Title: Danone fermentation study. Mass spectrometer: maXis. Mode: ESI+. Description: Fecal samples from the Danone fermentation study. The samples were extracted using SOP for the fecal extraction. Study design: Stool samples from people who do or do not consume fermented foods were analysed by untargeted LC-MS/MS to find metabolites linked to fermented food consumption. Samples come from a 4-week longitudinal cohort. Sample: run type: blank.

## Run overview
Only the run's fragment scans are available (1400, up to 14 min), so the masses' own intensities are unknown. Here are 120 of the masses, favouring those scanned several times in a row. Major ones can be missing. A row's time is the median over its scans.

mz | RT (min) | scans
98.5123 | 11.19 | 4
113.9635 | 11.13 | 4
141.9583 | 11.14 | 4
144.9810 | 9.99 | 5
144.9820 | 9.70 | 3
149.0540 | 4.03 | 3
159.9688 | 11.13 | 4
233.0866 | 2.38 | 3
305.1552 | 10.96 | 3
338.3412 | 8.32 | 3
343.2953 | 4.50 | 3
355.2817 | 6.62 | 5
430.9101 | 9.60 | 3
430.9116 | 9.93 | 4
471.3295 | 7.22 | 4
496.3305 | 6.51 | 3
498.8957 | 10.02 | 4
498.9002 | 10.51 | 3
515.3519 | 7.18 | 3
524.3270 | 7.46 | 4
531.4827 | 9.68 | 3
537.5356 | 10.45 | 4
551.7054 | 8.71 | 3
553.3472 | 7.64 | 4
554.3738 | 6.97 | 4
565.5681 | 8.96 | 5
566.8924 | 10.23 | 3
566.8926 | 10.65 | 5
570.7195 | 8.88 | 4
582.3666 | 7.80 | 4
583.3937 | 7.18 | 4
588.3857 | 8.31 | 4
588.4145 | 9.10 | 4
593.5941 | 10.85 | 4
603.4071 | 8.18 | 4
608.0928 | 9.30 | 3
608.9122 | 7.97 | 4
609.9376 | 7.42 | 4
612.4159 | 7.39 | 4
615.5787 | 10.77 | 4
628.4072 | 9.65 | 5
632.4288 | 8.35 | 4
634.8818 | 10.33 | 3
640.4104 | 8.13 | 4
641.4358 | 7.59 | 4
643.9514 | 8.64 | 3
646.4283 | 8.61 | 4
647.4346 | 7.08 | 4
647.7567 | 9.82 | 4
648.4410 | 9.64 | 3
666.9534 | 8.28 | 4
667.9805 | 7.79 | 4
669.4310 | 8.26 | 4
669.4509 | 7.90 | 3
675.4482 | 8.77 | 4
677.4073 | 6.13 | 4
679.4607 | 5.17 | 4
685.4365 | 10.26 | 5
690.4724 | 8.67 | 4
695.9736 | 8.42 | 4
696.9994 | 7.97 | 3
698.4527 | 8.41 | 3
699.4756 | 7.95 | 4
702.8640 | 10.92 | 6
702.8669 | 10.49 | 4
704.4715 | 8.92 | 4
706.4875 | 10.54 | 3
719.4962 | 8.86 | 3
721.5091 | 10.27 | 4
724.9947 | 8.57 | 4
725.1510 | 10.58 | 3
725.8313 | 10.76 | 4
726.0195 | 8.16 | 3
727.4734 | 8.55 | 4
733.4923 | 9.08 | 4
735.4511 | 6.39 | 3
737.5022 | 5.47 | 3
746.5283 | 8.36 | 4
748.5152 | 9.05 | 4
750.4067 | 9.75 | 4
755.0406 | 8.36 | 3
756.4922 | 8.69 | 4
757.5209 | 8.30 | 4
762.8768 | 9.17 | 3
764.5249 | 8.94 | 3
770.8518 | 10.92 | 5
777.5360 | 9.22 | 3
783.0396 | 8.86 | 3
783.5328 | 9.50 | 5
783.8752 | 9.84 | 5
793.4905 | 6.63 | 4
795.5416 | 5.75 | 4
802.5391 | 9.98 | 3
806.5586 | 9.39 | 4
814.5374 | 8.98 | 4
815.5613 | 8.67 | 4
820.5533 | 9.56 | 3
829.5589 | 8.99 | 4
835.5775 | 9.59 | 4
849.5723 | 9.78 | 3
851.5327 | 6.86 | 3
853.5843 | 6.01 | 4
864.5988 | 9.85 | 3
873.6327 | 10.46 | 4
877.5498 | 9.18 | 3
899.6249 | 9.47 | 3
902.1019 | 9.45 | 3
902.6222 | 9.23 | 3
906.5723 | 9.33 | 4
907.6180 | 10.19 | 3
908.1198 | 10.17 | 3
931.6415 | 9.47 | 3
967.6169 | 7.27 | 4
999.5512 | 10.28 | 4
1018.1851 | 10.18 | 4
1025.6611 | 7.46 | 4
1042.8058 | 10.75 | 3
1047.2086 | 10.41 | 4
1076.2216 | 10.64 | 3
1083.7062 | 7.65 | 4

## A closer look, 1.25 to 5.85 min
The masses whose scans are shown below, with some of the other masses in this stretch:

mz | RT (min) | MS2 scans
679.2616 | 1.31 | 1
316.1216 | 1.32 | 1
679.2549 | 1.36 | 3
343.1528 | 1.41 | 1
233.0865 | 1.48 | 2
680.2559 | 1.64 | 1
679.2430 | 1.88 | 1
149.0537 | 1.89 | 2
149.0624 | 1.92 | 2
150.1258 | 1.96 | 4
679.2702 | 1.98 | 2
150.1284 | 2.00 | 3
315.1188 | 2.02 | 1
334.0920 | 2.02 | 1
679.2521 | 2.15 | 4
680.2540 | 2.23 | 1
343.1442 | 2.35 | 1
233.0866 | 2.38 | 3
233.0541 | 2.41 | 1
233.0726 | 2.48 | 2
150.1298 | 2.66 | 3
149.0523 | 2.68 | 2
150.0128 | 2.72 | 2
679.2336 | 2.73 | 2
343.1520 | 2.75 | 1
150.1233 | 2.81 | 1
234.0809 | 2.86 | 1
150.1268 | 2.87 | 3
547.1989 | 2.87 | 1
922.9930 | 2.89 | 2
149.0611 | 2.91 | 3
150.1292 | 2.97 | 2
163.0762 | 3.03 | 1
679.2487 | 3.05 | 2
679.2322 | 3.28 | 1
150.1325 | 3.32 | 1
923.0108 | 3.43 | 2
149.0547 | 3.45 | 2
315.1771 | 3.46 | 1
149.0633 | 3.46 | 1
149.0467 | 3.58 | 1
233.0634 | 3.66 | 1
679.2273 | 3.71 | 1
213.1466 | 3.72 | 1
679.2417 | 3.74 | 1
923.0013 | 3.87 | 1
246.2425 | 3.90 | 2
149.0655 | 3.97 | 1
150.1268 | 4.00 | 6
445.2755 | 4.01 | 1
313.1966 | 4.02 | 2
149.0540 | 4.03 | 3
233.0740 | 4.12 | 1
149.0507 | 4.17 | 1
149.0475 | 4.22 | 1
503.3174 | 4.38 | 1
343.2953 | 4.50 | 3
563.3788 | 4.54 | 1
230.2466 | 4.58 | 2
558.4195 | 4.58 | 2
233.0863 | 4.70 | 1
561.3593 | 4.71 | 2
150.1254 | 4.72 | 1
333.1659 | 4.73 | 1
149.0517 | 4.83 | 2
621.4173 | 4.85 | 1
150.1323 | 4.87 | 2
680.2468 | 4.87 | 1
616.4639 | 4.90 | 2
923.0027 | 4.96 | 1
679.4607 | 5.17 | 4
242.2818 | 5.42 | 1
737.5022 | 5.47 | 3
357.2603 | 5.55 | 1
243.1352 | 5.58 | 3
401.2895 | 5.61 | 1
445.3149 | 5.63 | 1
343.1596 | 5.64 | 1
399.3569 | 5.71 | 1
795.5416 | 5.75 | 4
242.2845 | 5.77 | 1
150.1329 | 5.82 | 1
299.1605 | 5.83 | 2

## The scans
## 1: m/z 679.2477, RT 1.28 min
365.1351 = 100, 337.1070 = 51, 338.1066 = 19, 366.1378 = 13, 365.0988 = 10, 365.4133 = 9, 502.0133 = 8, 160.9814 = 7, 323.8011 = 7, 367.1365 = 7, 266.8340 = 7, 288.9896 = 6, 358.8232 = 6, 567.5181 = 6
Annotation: Ion formula probably C35H35N8O5S+. A better scan would help confirm this.
Peak assignments:
m/z 367.1365 C22H23O3S+
Possible structures for C35H34N8O5S [M+H]+ (probability):
20% [C-]#[N+]C(=Cc1cc2c(s1)-c1ccc(N(C)CCOC(=O)NCc3ccc(COc4nc(N)nc5nc[nH]c45)cc3)cc1C2(C)C)C(=O)OC
9% COC(=O)C(C#N)=Cc1cc2c(s1)-c1ccc(N(C)CCOC(=O)NCc3ccc(COc4nc(N)nc5nc[nH]c45)cc3)cc1C2(C)C
71% something else

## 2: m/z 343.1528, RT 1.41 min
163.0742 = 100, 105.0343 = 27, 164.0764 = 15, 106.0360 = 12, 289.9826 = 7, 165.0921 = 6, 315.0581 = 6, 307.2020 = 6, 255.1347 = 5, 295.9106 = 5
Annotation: Likely Di(propylene glycol) dibenzoate, CC(COCC(C)OC(=O)c1ccccc1)OC(=O)c1ccccc1 (C20H22O5, [M+H]+). A better scan would help confirm this.
Peak assignments:
m/z 105.0343 C7H5O+ benzoyl
m/z 163.0742 C10H11O2+ (piece *CC(C)OC(=O)c1ccccc1)
Possible structures for C20H22O5 [M+H]+ (probability):
71% Di(propylene glycol) dibenzoate, CC(COCC(C)OC(=O)c1ccccc1)OC(=O)c1ccccc1
5% 2-(2-benzoyloxypropoxy)propyl benzoate, CC(COC(=O)c1ccccc1)OCC(C)OC(=O)c1ccccc1
24% something else

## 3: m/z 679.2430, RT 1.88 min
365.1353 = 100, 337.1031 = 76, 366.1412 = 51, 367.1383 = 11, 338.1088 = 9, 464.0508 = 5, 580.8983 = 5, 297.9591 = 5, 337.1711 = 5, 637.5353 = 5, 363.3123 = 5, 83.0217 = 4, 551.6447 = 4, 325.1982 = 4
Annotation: Ion formula probably C35H35N8O5S+. A better scan would help confirm this.
Possible structures for C35H34N8O5S [M+H]+ (probability):
19% [C-]#[N+]C(=Cc1cc2c(s1)-c1ccc(N(C)CCOC(=O)NCc3ccc(COc4nc(N)nc5nc[nH]c45)cc3)cc1C2(C)C)C(=O)OC
10% COC(=O)C(C#N)=Cc1cc2c(s1)-c1ccc(N(C)CCOC(=O)NCc3ccc(COc4nc(N)nc5nc[nH]c45)cc3)cc1C2(C)C
71% something else

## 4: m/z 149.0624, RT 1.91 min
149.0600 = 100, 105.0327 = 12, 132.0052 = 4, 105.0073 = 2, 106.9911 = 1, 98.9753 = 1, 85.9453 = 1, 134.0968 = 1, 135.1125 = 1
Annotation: No formula scored well. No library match.

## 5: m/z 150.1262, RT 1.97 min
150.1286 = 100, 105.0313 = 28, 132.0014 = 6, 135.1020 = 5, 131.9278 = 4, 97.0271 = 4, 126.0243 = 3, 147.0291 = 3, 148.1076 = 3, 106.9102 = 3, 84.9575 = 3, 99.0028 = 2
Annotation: Small ions: 135.1020 C6H15O3+. No formula scored well. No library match.

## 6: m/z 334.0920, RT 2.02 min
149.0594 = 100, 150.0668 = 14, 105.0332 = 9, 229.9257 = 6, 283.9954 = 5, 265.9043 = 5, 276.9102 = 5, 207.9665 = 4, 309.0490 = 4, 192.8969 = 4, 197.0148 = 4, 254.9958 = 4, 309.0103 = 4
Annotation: Formula candidates: C16H16NO7+, score 0.76. The first would be C16H15NO7 as [M+H]+. Assuming C16H16NO7+: peaks explained: 149.0594 C9H9O2+, 105.0332 C7H5O+. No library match.

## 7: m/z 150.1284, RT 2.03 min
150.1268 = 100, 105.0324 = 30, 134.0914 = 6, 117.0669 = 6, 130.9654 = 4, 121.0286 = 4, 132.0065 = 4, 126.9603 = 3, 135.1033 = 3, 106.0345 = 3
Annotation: Ion formula probably C10H16N+. A better scan would help confirm this.

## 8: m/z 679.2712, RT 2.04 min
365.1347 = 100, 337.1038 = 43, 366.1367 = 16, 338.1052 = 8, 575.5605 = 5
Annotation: Formula candidates: C32H43N2O14+, score 0.09. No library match.

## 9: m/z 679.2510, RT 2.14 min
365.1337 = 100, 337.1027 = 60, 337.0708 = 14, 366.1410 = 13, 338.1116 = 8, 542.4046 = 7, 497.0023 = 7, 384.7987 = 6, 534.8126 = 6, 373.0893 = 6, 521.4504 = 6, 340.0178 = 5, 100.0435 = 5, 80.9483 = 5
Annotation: Formula candidates: C33H44O13P+, score 0.10. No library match.

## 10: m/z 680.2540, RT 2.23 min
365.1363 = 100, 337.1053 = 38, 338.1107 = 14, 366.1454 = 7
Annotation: Formula candidates: C30H43NNaO15+, score 0.11. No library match.

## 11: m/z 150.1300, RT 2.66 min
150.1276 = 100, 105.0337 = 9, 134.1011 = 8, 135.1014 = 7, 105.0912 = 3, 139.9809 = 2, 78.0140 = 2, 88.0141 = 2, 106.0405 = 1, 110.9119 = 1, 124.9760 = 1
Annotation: No formula scored well. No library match.

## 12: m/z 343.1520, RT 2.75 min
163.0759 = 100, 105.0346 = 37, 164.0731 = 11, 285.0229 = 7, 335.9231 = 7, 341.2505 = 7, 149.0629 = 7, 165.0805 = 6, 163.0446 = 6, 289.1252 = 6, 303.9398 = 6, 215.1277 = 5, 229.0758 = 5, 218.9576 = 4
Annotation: Tentatively Di(propylene glycol) dibenzoate, CC(COCC(C)OC(=O)c1ccccc1)OC(=O)c1ccccc1 (C20H22O5, [M+H]+). Likely class: Benzene and substituted derivatives. A better scan would help confirm this.
Peak assignments:
m/z 163.0759 C10H11O2+
Possible structures for C20H22O5 [M+H]+ (probability):
55% Di(propylene glycol) dibenzoate, CC(COCC(C)OC(=O)c1ccccc1)OC(=O)c1ccccc1
10% 2-(2-benzoyloxypropoxy)propyl benzoate, CC(COC(=O)c1ccccc1)OCC(C)OC(=O)c1ccccc1
9% 3-(3-benzoyloxypropoxy)propyl benzoate, O=C(OCCCOCCCOC(=O)c1ccccc1)c1ccccc1
8% 2-(1-benzoyloxypropan-2-yloxy)propyl benzoate, CC(COC(=O)c1ccccc1)OC(C)COC(=O)c1ccccc1
18% something else

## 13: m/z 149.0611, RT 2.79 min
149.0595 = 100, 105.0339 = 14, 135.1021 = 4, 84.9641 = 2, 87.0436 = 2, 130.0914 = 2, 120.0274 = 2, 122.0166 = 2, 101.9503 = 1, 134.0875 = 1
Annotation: Small ions: 87.0436 C4H7O2+. No formula scored well. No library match.

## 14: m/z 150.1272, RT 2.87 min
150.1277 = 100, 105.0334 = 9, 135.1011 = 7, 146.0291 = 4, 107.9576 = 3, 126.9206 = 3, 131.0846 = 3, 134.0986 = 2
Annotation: Ion formula probably C10H16N+.

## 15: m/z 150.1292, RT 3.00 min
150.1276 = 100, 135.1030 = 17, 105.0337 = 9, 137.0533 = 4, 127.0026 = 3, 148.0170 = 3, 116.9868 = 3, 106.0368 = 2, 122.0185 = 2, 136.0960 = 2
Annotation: No formula scored well. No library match.

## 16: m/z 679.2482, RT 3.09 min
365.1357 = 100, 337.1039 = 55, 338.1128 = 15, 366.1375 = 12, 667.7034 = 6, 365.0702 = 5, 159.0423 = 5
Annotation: Ion formula probably C35H35N8O5S+. A better scan would help confirm this.
Possible structures for C35H34N8O5S [M+H]+ (probability):
9% [C-]#[N+]C(=Cc1cc2c(s1)-c1ccc(N(C)CCOC(=O)NCc3ccc(COc4nc(N)nc5nc[nH]c45)cc3)cc1C2(C)C)C(=O)OC
5% COC(=O)C(C#N)=Cc1cc2c(s1)-c1ccc(N(C)CCOC(=O)NCc3ccc(COc4nc(N)nc5nc[nH]c45)cc3)cc1C2(C)C
86% something else

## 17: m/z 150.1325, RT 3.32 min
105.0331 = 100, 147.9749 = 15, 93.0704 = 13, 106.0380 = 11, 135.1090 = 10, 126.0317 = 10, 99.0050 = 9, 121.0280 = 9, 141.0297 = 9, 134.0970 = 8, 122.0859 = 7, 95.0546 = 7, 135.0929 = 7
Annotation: No formula scored well. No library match.

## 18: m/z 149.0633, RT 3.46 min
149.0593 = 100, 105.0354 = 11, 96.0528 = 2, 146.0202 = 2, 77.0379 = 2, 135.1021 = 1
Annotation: No formula scored well. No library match.

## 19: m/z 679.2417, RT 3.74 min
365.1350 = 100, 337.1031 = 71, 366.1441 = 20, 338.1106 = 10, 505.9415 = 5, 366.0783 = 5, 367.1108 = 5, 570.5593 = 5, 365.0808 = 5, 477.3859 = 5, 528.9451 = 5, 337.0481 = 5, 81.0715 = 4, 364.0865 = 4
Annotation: Ion formula probably C35H35N8O5S+. A better scan would help confirm this.
Possible structures for C35H34N8O5S [M+H]+ (probability):
19% [C-]#[N+]C(=Cc1cc2c(s1)-c1ccc(N(C)CCOC(=O)NCc3ccc(COc4nc(N)nc5nc[nH]c45)cc3)cc1C2(C)C)C(=O)OC
11% COC(=O)C(C#N)=Cc1cc2c(s1)-c1ccc(N(C)CCOC(=O)NCc3ccc(COc4nc(N)nc5nc[nH]c45)cc3)cc1C2(C)C
70% something else

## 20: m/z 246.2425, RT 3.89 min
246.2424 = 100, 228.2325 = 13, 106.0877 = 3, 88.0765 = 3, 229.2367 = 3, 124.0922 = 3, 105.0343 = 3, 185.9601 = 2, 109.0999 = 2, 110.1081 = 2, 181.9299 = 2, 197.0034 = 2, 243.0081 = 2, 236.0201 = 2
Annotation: Ion formula C14H32NO2+; adduct and structure open.

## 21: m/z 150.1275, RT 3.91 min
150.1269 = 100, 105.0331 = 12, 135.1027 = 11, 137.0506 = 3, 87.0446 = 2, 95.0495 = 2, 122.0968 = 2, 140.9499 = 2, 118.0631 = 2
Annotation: Ion formula probably C10H16N+.

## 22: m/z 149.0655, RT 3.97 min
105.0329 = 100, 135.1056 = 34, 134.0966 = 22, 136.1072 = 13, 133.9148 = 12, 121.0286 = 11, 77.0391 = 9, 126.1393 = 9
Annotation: No formula scored well. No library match.

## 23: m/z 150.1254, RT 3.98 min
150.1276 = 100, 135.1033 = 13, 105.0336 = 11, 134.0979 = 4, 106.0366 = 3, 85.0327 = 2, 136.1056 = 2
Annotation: Ion formula C10H16N+; adduct and structure open.

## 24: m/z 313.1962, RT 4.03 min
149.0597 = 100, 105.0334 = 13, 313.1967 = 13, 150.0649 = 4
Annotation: Formula candidates: C12H29N2O7+, score 0.08. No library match.

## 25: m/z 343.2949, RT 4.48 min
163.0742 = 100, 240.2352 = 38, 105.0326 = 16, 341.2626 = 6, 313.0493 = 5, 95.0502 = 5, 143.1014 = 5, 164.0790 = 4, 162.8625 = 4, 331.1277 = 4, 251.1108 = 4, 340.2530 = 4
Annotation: Ion formula probably C19H39N2O3+. A better scan would help confirm this.
Peak assignments:
m/z 105.0326 C7H5O+
m/z 163.0742 C10H11O2+

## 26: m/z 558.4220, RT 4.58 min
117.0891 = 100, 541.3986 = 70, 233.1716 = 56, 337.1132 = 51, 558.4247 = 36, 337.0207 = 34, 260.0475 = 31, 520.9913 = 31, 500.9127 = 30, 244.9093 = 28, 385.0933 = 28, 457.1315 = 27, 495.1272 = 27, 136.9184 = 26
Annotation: Ion formula probably C27H60NO10+. A better scan would help confirm this. Some main peaks are unassigned, so the spectrum may be mixed.

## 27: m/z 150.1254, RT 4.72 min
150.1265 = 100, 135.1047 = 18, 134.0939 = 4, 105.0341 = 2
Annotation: Ion formula C10H16N+; adduct and structure open.
Peak assignments:
m/z 135.1047 C9H13N+•
m/z 150.1265 C10H16N+ (precursor)

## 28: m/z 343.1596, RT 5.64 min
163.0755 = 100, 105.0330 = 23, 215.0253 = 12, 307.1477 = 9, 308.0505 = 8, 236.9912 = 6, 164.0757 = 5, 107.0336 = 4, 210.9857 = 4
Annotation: Formula candidates: C13H27O10+, score 0.38. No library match.

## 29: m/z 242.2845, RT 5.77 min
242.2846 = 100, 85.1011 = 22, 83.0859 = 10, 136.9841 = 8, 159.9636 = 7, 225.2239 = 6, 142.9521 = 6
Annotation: Ion formula C16H36N+; adduct and structure open. Likely class: Organonitrogen compounds.
Peak assignments:
m/z 83.0859 C6H11+
m/z 85.1011 C6H13+
m/z 242.2846 C16H36N+ (precursor)

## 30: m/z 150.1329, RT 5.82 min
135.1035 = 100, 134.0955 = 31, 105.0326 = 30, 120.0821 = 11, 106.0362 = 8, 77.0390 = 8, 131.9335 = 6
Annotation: No formula scored well. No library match.

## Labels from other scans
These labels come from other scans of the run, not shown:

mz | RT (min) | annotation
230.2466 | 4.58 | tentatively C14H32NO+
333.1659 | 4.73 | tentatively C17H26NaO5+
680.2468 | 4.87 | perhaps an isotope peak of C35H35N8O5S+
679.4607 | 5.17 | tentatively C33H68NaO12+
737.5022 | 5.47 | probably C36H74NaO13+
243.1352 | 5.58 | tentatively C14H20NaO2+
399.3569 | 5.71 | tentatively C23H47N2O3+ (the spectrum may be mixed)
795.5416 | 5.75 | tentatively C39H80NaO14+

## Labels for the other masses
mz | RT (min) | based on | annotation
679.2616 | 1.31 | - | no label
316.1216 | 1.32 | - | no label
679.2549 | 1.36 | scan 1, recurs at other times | tentatively C35H35N8O5S+ (perhaps background, or a peak's tail)
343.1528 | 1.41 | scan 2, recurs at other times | likely Di(propylene glycol) dibenzoate, C20H22O5 [M+H]+, usually a lab contaminant (perhaps background, or a peak's tail)
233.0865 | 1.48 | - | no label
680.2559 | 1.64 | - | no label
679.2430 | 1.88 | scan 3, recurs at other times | tentatively C35H35N8O5S+ (perhaps background, or a peak's tail)
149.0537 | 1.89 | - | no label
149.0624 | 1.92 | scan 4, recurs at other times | no label (perhaps background, or a peak's tail)
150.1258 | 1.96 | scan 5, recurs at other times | no label (perhaps background, or a peak's tail)
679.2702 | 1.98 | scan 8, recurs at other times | no label (perhaps background, or a peak's tail)
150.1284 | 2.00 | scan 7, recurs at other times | tentatively C10H16N+ (perhaps background, or a peak's tail)
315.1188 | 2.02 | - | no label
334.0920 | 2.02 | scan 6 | no label
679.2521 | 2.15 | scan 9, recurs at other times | no label (perhaps background, or a peak's tail)
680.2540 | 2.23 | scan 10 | no label
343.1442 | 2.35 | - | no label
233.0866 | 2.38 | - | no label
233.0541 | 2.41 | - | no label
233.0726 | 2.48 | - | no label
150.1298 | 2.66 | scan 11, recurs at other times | no label (perhaps background, or a peak's tail)
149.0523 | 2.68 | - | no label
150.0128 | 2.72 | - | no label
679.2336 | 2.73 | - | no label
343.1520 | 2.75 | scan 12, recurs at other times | tentatively Di(propylene glycol) dibenzoate, C20H22O5 [M+H]+, usually a lab contaminant (perhaps background, or a peak's tail)
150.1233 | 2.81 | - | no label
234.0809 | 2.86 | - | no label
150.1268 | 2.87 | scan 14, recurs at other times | tentatively C10H16N+ (perhaps background, or a peak's tail)
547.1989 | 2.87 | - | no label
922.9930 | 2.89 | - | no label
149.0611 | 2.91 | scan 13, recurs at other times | no label (perhaps background, or a peak's tail)
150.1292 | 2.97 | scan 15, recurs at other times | no label (perhaps background, or a peak's tail)
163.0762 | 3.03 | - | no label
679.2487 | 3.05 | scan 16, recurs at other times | tentatively C35H35N8O5S+ (perhaps background, or a peak's tail)
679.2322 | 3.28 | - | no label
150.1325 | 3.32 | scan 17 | no label
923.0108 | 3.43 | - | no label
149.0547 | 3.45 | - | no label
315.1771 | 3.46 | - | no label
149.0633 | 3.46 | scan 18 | no label
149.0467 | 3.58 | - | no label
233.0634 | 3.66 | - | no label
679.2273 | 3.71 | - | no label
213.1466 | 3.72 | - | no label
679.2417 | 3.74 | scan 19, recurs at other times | tentatively C35H35N8O5S+ (perhaps background, or a peak's tail)
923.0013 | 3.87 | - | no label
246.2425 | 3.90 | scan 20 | probably C14H32NO2+
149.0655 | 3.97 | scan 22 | no label
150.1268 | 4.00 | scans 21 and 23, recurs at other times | tentatively C10H16N+ (perhaps background, or a peak's tail)
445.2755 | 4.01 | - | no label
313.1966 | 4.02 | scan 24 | no label
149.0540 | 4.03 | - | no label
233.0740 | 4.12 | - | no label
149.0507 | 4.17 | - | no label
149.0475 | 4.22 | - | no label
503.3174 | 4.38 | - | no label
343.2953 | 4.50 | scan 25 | tentatively C19H39N2O3+
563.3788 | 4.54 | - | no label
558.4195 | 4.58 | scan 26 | tentatively C27H60NO10+ (the spectrum may be mixed)
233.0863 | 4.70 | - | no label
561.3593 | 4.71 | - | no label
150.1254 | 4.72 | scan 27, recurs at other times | C10H16N+ (perhaps background, or a peak's tail)
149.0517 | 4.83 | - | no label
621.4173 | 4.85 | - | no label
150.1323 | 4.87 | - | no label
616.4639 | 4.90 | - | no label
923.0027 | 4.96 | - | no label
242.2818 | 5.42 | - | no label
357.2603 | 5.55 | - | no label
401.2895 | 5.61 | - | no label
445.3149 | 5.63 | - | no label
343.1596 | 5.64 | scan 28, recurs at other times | no label (perhaps background, or a peak's tail)
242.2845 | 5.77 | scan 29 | C16H36N+
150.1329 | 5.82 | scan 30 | no label
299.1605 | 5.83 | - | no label